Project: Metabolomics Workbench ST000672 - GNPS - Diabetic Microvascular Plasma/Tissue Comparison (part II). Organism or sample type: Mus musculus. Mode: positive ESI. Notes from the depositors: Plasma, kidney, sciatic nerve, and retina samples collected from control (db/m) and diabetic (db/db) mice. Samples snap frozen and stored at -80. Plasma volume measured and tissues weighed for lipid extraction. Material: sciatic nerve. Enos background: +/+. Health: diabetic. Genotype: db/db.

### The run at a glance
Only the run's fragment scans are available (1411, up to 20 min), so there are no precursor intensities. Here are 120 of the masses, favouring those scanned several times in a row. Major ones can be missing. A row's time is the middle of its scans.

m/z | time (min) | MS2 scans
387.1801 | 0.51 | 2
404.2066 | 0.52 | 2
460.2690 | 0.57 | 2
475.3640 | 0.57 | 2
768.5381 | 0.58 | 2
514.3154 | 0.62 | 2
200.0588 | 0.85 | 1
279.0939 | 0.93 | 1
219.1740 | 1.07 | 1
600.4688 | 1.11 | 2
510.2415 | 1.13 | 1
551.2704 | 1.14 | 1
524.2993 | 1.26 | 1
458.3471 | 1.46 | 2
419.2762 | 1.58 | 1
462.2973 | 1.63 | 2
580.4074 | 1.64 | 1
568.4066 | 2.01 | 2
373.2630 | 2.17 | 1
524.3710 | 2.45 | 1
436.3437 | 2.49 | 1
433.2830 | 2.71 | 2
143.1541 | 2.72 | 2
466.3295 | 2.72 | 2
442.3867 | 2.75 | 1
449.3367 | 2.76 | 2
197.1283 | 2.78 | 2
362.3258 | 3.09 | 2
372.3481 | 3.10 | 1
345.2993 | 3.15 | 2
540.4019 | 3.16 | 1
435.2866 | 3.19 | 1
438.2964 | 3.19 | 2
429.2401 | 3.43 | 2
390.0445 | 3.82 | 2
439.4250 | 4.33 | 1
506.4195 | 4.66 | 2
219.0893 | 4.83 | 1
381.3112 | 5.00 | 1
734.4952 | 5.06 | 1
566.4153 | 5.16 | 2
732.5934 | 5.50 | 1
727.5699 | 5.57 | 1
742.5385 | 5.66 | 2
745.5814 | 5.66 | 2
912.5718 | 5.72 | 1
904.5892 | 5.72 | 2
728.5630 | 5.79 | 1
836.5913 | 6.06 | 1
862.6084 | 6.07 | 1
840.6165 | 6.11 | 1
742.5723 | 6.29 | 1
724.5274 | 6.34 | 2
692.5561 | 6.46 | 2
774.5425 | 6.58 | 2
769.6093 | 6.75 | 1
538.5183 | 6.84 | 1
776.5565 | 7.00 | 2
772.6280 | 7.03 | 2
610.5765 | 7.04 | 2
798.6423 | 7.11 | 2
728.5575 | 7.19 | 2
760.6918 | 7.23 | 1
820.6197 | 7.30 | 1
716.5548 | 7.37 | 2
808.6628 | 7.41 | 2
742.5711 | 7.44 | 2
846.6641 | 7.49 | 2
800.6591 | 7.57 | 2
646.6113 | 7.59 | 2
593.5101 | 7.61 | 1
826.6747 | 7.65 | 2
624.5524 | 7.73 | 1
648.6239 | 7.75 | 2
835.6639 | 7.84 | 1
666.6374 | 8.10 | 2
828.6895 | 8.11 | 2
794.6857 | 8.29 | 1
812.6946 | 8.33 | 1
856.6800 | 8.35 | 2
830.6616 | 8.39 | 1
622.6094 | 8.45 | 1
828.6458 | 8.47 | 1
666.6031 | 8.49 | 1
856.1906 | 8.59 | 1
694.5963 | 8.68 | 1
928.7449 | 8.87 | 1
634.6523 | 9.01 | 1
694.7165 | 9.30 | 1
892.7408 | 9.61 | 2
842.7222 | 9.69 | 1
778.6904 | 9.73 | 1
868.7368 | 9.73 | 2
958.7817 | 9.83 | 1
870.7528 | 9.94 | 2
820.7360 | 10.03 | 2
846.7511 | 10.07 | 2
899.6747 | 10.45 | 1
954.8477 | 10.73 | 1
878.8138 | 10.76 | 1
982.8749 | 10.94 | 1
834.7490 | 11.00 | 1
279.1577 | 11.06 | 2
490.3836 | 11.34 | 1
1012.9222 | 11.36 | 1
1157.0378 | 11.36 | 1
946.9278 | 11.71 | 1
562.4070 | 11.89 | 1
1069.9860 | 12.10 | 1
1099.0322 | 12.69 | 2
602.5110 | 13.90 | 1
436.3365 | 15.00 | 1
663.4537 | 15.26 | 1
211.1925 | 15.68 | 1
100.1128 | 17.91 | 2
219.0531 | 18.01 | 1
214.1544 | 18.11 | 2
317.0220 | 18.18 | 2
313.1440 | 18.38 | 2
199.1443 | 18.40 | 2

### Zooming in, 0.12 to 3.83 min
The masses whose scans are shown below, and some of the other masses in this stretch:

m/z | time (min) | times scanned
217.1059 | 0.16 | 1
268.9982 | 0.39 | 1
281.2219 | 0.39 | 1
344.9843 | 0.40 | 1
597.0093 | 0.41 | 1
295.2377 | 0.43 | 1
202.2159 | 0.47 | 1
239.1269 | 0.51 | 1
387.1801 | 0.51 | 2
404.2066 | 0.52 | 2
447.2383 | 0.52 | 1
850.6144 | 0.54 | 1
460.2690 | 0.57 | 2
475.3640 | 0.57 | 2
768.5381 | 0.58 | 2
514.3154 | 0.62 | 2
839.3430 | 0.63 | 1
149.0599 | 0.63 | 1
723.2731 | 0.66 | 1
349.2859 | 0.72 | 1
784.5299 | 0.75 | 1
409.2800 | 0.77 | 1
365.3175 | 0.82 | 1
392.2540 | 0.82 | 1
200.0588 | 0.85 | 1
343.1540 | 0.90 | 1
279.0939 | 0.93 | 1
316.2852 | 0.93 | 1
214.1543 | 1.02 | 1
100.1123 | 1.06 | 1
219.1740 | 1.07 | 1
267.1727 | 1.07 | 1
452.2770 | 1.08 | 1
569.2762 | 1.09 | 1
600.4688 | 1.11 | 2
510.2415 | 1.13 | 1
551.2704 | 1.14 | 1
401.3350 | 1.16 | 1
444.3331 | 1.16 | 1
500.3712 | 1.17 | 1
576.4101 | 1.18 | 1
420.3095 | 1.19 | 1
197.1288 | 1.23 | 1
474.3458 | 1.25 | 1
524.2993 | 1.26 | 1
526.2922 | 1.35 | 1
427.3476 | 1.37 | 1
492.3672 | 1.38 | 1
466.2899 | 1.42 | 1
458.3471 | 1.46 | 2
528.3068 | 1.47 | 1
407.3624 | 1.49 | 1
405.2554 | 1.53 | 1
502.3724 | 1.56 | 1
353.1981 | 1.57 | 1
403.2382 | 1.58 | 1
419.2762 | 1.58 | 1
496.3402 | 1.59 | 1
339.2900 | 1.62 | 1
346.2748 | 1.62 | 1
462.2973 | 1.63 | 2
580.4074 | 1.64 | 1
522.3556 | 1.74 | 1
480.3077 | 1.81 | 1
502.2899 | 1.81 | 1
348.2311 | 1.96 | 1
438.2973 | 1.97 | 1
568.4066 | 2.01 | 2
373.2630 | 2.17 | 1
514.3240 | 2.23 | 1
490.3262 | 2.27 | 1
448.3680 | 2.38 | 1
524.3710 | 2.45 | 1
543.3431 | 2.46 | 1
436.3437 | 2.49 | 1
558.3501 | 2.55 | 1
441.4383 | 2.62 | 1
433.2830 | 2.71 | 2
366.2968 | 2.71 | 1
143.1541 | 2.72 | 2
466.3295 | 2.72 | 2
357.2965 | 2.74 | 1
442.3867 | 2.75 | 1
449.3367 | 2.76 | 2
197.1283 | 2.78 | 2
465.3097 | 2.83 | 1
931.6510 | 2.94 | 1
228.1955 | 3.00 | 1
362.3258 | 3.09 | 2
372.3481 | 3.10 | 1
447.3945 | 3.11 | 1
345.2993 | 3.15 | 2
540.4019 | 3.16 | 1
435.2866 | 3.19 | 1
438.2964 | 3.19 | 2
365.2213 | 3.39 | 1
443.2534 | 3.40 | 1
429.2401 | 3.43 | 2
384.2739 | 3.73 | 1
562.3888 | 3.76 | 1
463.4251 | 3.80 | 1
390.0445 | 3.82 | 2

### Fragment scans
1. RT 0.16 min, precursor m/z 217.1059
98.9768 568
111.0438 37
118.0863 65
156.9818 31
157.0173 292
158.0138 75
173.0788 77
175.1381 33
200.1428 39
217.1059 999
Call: No confident match or formula.

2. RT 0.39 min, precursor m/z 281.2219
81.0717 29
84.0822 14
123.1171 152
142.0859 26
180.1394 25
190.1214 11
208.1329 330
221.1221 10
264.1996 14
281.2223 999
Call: Likely formula C16H28N2O2 ([M+H]+, ion C16H29N2O2+). Estimated probability 0.96.
Peaks:
m/z 281.2223 C16H29N2O2+ (precursor)
m/z 208.1329 C12H18NO2+ (loss of C4H11N)
m/z 180.1394 C11H18NO+ (loss of C5H11NO)
m/z 142.0859 C7H12NO2+ (loss of C9H17N)
m/z 123.1171 C9H15+ (loss of C7H14N2O2)
Chance of each structure for C16H28N2O2 [M+H]+:
23% CC(C)C1CC(=O)N(C2CC(C)(C)NC(C)(C)C2)C1=O
8% CCCC1CC(=O)N(C2CC(C)(C)NC(C)(C)C2)C1=O
69% something else

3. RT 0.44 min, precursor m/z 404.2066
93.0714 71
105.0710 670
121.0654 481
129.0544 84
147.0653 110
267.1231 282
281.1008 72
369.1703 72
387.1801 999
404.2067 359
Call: Likely formula C22H26O6 ([M+NH4]+, ion C22H30NO6+). Estimated probability 0.99.
Peaks:
m/z 404.2067 C22H30NO6+ (precursor)
m/z 387.1801 C22H27O6+ (loss of NH3)
m/z 369.1703 C22H25O5+ (loss of H2O + NH3)
m/z 267.1231 C14H19O5+ (loss of C8H11NO)
m/z 147.0653 C6H11O4+
m/z 129.0544 C6H9O3+
m/z 121.0654 C8H9O+
m/z 105.0710 C8H9+
Chance of each structure for C22H26O6 [M+NH4]+:
47% Cc1ccc(C2OC3COC(c4ccc(C)cc4)OC3C(C(O)CO)O2)cc1
6% Cc1cccc(C2OC3COC(c4cccc(C)c4)OC3C(C(O)CO)O2)c1
5% Cc1ccccc1C1OC2COC(c3ccccc3C)OC2C(C(O)CO)O1
4% Cc1ccc(C2OCC(C3OC(c4ccc(C)cc4)OC3C(O)CO)O2)cc1
38% something else

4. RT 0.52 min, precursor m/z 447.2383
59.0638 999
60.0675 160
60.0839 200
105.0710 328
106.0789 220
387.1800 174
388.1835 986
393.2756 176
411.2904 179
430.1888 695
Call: By mass alone: 105.0710 C8H9+.

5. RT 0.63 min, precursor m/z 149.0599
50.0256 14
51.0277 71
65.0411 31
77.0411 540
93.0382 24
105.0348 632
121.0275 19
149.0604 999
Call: Tentative composition C9H9O2+. May be an in-source fragment.

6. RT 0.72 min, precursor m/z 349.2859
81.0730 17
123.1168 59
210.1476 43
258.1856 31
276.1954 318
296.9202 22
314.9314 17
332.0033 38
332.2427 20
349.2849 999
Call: Likely formula C21H36N2O2 ([M+H]+, ion C21H37N2O2+). A better scan would help confirm this. Estimated probability 0.90.
Peaks:
m/z 349.2849 C21H37N2O2+ (precursor)
m/z 276.1954 C17H26NO2+ (loss of C4H11N)
m/z 123.1168 C9H15+

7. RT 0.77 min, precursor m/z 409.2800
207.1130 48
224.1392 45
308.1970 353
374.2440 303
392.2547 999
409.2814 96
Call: Tentative composition C21H37N4O4+. Estimated probability 0.89.
Peaks:
m/z 409.2814 C21H37N4O4+ (precursor)
m/z 392.2547 C21H34N3O4+ (loss of NH3)
m/z 374.2440 C21H32N3O3+ (loss of H2O + NH3)
m/z 308.1970 C16H26N3O3+ (loss of C5H11NO)
m/z 224.1392 C11H18N3O2+ (loss of C10H19NO2)
m/z 207.1130 C11H15N2O2+

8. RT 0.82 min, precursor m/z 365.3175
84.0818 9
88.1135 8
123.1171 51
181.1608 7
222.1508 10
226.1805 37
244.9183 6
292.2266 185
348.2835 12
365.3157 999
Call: Likely formula C22H40N2O2 ([M+H]+, ion C22H41N2O2+). Estimated probability 0.97.
Peaks:
m/z 365.3157 C22H41N2O2+ (precursor)
m/z 292.2266 C18H30NO2+ (loss of C4H11N)
m/z 226.1805 C13H24NO2+ (loss of C9H17N)
m/z 222.1508 C13H20NO2+ (loss of C9H21N)
m/z 123.1171 C9H15+
m/z 84.0818 C5H10N+
Chance of each structure for C22H40N2O2 [M+H]+:
6% CCC(C)(CC)C1C(=O)N(C2CC(C)(C)NC(C)(C)C2)C(=O)C1C(C)C
4% CCCCCCCCCC1CC(=O)N(C2CC(C)(C)NC(C)(C)C2)C1=O (in silico)
90% something else

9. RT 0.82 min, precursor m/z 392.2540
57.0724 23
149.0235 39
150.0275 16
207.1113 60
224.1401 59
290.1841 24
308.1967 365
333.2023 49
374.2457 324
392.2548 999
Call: Likely formula C21H33N3O4 ([M+H]+, ion C21H34N3O4+). Estimated probability 0.96. Class: Benzene and substituted derivatives.
Peaks:
m/z 392.2548 C21H34N3O4+ (precursor)
m/z 374.2457 C21H32N3O3+ (loss of H2O)
m/z 308.1967 C16H26N3O3+ (loss of C5H8O)
m/z 224.1401 C11H18N3O2+ (loss of C10H16O2)
m/z 149.0235 C8H5O3+
Chance of each structure for C21H33N3O4 [M+H]+:
4% CC(C)(C)C(=O)Nc1cc(NC(=O)C(C)(C)C)c(O)c(NC(=O)C(C)(C)C)c1 (in silico)
4% CC(C)CC(=O)Nc1cc(NC(=O)CC(C)C)c(O)c(NC(=O)CC(C)C)c1 (in silico)
3% CCCCC(=O)Nc1cc(NC(=O)CCCC)c(O)c(NC(=O)CCCC)c1 (in silico)
89% something else

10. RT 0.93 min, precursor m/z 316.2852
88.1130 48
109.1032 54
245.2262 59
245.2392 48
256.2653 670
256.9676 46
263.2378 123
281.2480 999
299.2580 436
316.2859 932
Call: Composition C18H38NO3+; not identified further. Estimated probability 1.00. Class: Fatty Acyls.
Peaks:
m/z 316.2859 C18H38NO3+ (precursor)
m/z 299.2580 C18H35O3+ (loss of NH3)
m/z 281.2480 C18H33O2+ (loss of H2O + NH3)
m/z 263.2378 C18H31O+ (loss of 2 H2O + NH3)
m/z 256.2653 C16H34NO+ (loss of C2H4O2)
m/z 245.2262 C18H29+

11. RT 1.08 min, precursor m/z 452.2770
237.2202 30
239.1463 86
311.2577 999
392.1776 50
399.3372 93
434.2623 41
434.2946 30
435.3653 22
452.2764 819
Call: [M+H]+ of LPE 16:1, C21H42NO7P (rule-based lipid annotation).
Peaks:
m/z 452.2764 C21H43NO7P+ (precursor)
m/z 311.2577 C19H35O3+ (loss of C2H8NO4P)

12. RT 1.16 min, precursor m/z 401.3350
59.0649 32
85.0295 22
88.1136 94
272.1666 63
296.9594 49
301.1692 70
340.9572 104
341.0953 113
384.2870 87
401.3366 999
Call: By mass alone: 85.0295 C4H5O2+.

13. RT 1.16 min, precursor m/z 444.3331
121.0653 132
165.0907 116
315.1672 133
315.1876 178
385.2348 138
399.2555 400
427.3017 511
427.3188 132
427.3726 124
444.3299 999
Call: Composition C24H46NO6+; not identified further. A better scan would help confirm this.

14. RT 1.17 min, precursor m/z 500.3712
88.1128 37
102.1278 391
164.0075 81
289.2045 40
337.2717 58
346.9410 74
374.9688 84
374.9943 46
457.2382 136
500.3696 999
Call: By mass alone: 102.1278 C6H16N+, 88.1128 C5H14N+.

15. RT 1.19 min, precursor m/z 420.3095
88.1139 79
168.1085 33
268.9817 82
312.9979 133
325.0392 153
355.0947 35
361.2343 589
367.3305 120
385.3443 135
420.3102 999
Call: Tentative composition C23H43NNaO4+. A better scan would help confirm this.

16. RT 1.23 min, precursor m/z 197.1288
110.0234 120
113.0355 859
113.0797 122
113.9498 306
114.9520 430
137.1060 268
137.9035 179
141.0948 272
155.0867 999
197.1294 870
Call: Tentative composition C10H17N2O2+. A better scan would help confirm this.

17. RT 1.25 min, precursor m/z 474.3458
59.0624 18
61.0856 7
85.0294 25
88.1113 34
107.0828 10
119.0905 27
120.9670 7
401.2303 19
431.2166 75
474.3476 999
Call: By mass alone: 88.1113 C5H14N+, 85.0294 C4H5O2+.

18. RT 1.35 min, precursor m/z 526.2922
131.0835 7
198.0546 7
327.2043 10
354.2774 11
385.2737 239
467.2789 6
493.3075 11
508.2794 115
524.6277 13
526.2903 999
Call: LPE 22:6, C27H44NO7P, [M+H]+; lysophosphatidylethanolamine by its class-specific fragments.
Peaks:
m/z 526.2903 C27H45NO7P+ (precursor)
m/z 385.2737 C25H37O3+ (loss of C2H8NO4P)

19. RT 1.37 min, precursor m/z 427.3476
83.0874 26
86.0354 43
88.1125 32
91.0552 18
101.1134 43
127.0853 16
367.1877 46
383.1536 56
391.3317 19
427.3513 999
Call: By mass alone: 91.0552 C7H7+, 88.1125 C5H14N+. Commonly read as 91.0552 (benzyl or tropylium), though other structures fit.

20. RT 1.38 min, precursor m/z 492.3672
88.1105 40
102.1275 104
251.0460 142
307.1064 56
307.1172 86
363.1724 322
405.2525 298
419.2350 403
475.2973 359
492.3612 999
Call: By mass alone: 102.1275 C6H16N+.

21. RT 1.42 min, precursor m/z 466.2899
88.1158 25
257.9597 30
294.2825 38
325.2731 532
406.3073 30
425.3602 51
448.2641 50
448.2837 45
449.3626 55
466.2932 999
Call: LPE 17:1, C22H44NO7P, [M+H]+; lysophosphatidylethanolamine by its class-specific fragments.
Peaks:
m/z 466.2932 C22H45NO7P+ (precursor)
m/z 448.2837 C22H43NO6P+ (loss of H2O)
m/z 325.2731 C20H37O3+ (loss of C2H8NO4P)

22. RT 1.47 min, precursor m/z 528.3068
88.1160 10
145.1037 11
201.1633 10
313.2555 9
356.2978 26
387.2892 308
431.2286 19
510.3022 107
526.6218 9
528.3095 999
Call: lysophosphatidylethanolamine; LPE 22:5; C27H46NO7P; [M+H]+.
Peaks:
m/z 528.3095 C27H47NO7P+ (precursor)
m/z 510.3022 C27H45NO6P+ (loss of H2O)
m/z 387.2892 C25H39O3+ (loss of C2H8NO4P)
m/z 356.2978 C24H38NO+ (loss of C3H9O6P)

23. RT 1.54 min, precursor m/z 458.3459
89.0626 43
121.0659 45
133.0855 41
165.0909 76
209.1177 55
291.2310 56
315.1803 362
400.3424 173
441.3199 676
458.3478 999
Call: Composition C25H48NO6+; not identified further. Estimated probability 0.99. Class: Benzene and substituted derivatives.
Peaks:
m/z 458.3478 C25H48NO6+ (precursor)
m/z 441.3199 C25H45O6+ (loss of NH3)
m/z 400.3424 C23H46NO4+ (loss of C2H2O2)
m/z 315.1803 C16H27O6+ (loss of C9H21N)
m/z 209.1177 C12H17O3+
m/z 165.0909 C10H13O2+
m/z 121.0659 C8H9O+

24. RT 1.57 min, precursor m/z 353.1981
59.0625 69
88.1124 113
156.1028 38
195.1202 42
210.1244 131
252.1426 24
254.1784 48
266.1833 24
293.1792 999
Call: Precursor loses C2H4O2 to 293.1792. By mass alone: 88.1124 C5H14N+.

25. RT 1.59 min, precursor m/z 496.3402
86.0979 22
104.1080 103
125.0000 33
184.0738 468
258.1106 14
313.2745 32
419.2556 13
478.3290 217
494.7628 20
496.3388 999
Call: LPC 16:0, C24H50NO7P, [M+H]+; lysophosphatidylcholine by its class-specific fragments.
Peaks:
m/z 496.3388 C24H51NO7P+ (precursor)
m/z 478.3290 C24H49NO6P+ (loss of H2O)
m/z 313.2745 C19H37O3+ (loss of C5H14NO4P)
m/z 184.0738 C5H15NO4P+
m/z 125.0000 C2H6O4P+
m/z 104.1080 C5H14NO+

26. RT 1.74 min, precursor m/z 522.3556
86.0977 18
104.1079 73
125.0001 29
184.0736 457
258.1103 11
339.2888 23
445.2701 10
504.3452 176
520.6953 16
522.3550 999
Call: Level 3: LPC 18:1 | C26H52NO7P | [M+H]+.
Peaks:
m/z 522.3550 C26H53NO7P+ (precursor)
m/z 504.3452 C26H51NO6P+ (loss of H2O)
m/z 339.2888 C21H39O3+ (loss of C5H14NO4P)
m/z 184.0736 C5H15NO4P+
m/z 125.0001 C2H6O4P+
m/z 104.1079 C5H14NO+

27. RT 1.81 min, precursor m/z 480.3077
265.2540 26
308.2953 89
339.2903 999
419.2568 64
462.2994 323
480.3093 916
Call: Lipid: LPE 18:1 (C23H46NO7P, [M+H]+).
Peaks:
m/z 480.3093 C23H47NO7P+ (precursor)
m/z 462.2994 C23H45NO6P+ (loss of H2O)
m/z 419.2568 C21H40O6P+ (loss of C2H7NO)
m/z 339.2903 C21H39O3+ (loss of C2H8NO4P)
m/z 308.2953 C20H38NO+ (loss of C3H9O6P)

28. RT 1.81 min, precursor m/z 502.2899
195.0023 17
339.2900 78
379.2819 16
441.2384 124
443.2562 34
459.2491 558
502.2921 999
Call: Comes out with scan 27, and together they fit one molecule, C23H46NO7P, as [M+H]+ there and [M+Na]+ here. C23H46NO7P, seen as [M+Na]+: LPE 18:1. (lysophosphatidylethanolamine).
Peaks:
m/z 502.2921 C23H46NNaO7P+ (precursor)
m/z 459.2491 C21H41NaO7P+ (loss of C2H5N)
m/z 441.2384 C21H39NaO6P+ (loss of C2H7NO)
m/z 379.2819 C21H40NaO4+ (loss of C2H6NO3P)
m/z 339.2900 C21H39O3+ (loss of C2H7NNaO4P)
m/z 195.0023 C3H9NaO6P+

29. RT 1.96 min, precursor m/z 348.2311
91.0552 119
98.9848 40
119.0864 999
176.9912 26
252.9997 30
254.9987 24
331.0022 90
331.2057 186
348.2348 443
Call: Likely formula C24H26O ([M+NH4]+, ion C24H30NO+). Estimated probability 0.90.
Peaks:
m/z 348.2348 C24H30NO+ (precursor)
m/z 331.2057 C24H27O+ (loss of NH3)
m/z 119.0864 C9H11+
m/z 91.0552 C7H7+
Chance of each structure for C24H26O [M+NH4]+:
18% 2,4-Bis(1-methyl-1-phenylethyl)phenol, CC(C)(c1ccccc1)c1ccc(O)c(C(C)(C)c2ccccc2)c1
3% 3,5-bis(2-phenylpropan-2-yl)phenol, CC(C)(c1ccccc1)c1cc(O)cc(C(C)(C)c2ccccc2)c1
79% something else

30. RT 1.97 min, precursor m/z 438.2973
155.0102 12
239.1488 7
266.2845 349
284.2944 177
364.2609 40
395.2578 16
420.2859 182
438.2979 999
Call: Lipid LPE O-16:1 (C21H44NO6P, [M+H]+), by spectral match. Class: ether lysophosphatidylethanolamine.
Peaks:
m/z 438.2979 C21H45NO6P+ (precursor)
m/z 420.2859 C21H43NO5P+ (loss of H2O)
m/z 364.2609 C18H39NO4P+ (loss of C3H6O2)
m/z 284.2944 C18H38NO+ (loss of C3H7O5P)
m/z 266.2845 C18H36N+ (loss of C3H9O6P)
m/z 155.0102 C3H8O5P+

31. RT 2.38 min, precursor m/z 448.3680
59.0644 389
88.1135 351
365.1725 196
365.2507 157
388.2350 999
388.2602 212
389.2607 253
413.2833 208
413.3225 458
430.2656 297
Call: Not annotated.

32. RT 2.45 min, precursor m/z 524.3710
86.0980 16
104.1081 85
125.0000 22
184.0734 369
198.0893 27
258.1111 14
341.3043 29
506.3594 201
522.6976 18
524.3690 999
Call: Fragments are those of a lysophosphatidylcholine. Mass fits LPC 18:0, C26H54NO7P, as [M+H]+.
Peaks:
m/z 524.3690 C26H55NO7P+ (precursor)
m/z 506.3594 C26H53NO6P+ (loss of H2O)
m/z 341.3043 C21H41O3+ (loss of C5H14NO4P)
m/z 198.0893 C6H17NO4P+
m/z 184.0734 C5H15NO4P+
m/z 125.0000 C2H6O4P+
m/z 104.1081 C5H14NO+

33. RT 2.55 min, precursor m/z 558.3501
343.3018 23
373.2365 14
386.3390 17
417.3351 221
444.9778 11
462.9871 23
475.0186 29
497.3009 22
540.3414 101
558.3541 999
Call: Composition C29H53NO7P+; not identified further. Estimated probability 0.90. Class: Glycerophospholipids. A better scan would help confirm this.
Peaks:
m/z 558.3541 C29H53NO7P+ (precursor)
m/z 497.3009 C27H46O6P+ (loss of C2H7NO)
m/z 417.3351 C27H45O3+ (loss of C2H8NO4P)
m/z 373.2365 C16H38O7P+ (loss of C13H15N)
m/z 343.3018 C24H39O+

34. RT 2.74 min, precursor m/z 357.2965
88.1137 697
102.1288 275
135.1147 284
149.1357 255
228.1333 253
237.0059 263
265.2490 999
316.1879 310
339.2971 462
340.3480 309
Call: Tentative composition C21H41O4+. A better scan would help confirm this. Some main peaks are unassigned, so the spectrum may be mixed.

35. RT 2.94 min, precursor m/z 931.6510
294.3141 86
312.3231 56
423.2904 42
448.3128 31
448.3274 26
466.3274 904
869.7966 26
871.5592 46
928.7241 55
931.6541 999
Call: Probably LPE O-18:1, C23H48NO6P, as [2M+H]+. This ion alone may not settle the call. Estimated probability 0.80.

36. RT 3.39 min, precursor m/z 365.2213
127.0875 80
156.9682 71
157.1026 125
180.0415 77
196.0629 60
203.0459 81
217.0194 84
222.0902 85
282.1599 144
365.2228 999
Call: By mass alone: 157.1026 C12H13+, 127.0875 C6H11N2O+.

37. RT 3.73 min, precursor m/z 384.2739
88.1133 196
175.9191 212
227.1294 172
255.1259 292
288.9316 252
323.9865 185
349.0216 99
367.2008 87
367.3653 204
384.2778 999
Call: By mass alone: 88.1133 C5H14N+.

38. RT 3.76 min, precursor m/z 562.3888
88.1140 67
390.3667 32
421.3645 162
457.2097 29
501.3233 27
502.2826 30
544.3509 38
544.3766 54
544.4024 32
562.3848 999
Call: Tentative composition C29H57NO7P+. A better scan would help confirm this.

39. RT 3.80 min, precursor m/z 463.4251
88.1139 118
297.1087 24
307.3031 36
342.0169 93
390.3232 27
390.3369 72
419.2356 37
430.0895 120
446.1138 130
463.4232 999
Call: Unassigned.

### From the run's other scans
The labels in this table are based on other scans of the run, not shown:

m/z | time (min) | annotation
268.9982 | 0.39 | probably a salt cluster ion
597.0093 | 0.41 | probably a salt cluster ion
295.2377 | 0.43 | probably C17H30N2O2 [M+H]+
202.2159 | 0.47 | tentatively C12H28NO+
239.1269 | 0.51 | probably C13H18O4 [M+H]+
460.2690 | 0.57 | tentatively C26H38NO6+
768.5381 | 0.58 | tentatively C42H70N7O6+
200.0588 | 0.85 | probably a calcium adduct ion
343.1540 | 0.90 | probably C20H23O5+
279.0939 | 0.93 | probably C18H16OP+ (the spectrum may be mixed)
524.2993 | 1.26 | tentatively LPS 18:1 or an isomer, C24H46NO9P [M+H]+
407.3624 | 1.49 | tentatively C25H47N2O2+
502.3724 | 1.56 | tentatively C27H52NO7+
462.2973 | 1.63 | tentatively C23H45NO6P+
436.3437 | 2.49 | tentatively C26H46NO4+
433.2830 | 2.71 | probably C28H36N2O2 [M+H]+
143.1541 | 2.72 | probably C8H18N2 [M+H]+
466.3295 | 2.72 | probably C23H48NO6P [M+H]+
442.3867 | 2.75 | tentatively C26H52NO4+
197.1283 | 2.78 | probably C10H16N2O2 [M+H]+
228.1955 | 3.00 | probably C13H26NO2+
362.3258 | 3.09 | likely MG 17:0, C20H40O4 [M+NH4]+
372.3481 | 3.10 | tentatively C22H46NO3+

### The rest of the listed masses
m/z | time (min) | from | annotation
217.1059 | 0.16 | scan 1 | not assigned
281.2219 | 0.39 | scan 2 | probably C16H28N2O2 [M+H]+
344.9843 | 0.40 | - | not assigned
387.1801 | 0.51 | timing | probably [M+H]+ of the molecule that gives 404.2066 (C22H26O6)
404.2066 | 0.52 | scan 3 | probably C22H26O6 [M+NH4]+
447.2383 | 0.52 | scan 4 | not assigned
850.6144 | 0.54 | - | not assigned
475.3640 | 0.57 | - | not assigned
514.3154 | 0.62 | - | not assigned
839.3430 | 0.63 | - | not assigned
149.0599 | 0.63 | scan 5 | tentatively C9H9O2+
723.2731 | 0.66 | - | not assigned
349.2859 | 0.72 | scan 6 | probably C21H36N2O2 [M+H]+
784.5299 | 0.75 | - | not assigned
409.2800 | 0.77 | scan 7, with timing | tentatively C21H37N4O4+, though it may just be [M+2Na-H]+ of the molecule that gives 365.3175 (C22H40N2O2)
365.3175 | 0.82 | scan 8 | probably C22H40N2O2 [M+H]+
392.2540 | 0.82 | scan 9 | probably C21H33N3O4 [M+H]+
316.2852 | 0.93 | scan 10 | C18H38NO3+
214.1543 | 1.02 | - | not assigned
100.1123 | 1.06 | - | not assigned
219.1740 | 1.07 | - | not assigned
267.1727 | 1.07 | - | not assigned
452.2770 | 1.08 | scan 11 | LPE 16:1, C21H42NO7P [M+H]+
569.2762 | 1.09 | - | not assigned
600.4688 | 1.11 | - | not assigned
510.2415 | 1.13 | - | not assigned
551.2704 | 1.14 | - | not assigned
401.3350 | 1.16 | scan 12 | not assigned
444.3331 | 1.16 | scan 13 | probably C24H46NO6+
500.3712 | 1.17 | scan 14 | not assigned
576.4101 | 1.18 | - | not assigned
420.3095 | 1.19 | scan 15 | tentatively C23H43NNaO4+
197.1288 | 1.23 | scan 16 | tentatively C10H17N2O2+
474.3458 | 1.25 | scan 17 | not assigned
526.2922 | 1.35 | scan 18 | LPE 22:6, C27H44NO7P [M+H]+
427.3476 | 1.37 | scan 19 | not assigned
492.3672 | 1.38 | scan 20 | not assigned
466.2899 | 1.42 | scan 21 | LPE 17:1, C22H44NO7P [M+H]+
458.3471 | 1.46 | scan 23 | C25H48NO6+
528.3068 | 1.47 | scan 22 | LPE 22:5, C27H46NO7P [M+H]+
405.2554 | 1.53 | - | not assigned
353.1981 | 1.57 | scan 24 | not assigned
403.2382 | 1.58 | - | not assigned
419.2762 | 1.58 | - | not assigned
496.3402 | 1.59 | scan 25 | LPC 16:0, C24H50NO7P [M+H]+
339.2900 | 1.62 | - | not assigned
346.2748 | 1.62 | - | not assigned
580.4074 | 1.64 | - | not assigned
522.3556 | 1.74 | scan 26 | LPC 18:1, C26H52NO7P [M+H]+
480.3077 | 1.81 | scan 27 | LPE 18:1, C23H46NO7P [M+H]+
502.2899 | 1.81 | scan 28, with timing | probably [M+Na]+ of the molecule that gives 480.3077 (LPE 18:1)
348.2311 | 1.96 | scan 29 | probably C24H26O [M+NH4]+
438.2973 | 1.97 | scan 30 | putatively LPE O-16:1, C21H44NO6P [M+H]+
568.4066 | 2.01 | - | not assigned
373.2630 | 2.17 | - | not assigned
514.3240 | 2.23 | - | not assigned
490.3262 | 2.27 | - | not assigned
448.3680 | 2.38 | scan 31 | not assigned
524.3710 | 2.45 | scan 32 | LPC 18:0, C26H54NO7P [M+H]+
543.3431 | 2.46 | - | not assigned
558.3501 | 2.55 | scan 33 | probably C29H53NO7P+
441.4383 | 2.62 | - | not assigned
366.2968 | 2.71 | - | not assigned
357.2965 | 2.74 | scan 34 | tentatively C21H41O4+ (the spectrum may be mixed)
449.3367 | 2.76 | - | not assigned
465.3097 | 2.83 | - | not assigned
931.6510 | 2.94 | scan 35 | likely LPE O-18:1, C23H48NO6P [2M+H]+
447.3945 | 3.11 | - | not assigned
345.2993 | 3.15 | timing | probably [M+H]+ of the molecule that gives 362.3258 (likely MG 17:0)
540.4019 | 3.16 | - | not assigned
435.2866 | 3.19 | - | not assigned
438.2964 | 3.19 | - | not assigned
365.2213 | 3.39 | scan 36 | not assigned
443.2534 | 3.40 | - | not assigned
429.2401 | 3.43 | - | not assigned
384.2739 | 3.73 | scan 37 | not assigned
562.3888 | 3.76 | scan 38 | tentatively C29H57NO7P+
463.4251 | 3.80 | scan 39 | not assigned
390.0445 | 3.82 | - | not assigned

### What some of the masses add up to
- At 0.52 min, 2 masses probably come from one molecule, C22H26O6: 404.2066 [M+NH4]+ and 387.1801 [M+H]+.
- At 1.81 min, 2 masses probably come from one molecule, LPE 18:1 (C23H46NO7P): 480.3077 [M+H]+ and 502.2899 [M+Na]+.
- At 3.09 min, 2 masses probably come from one molecule, likely MG 17:0 (C20H40O4): 362.3258 [M+NH4]+ and 345.2993 [M+H]+.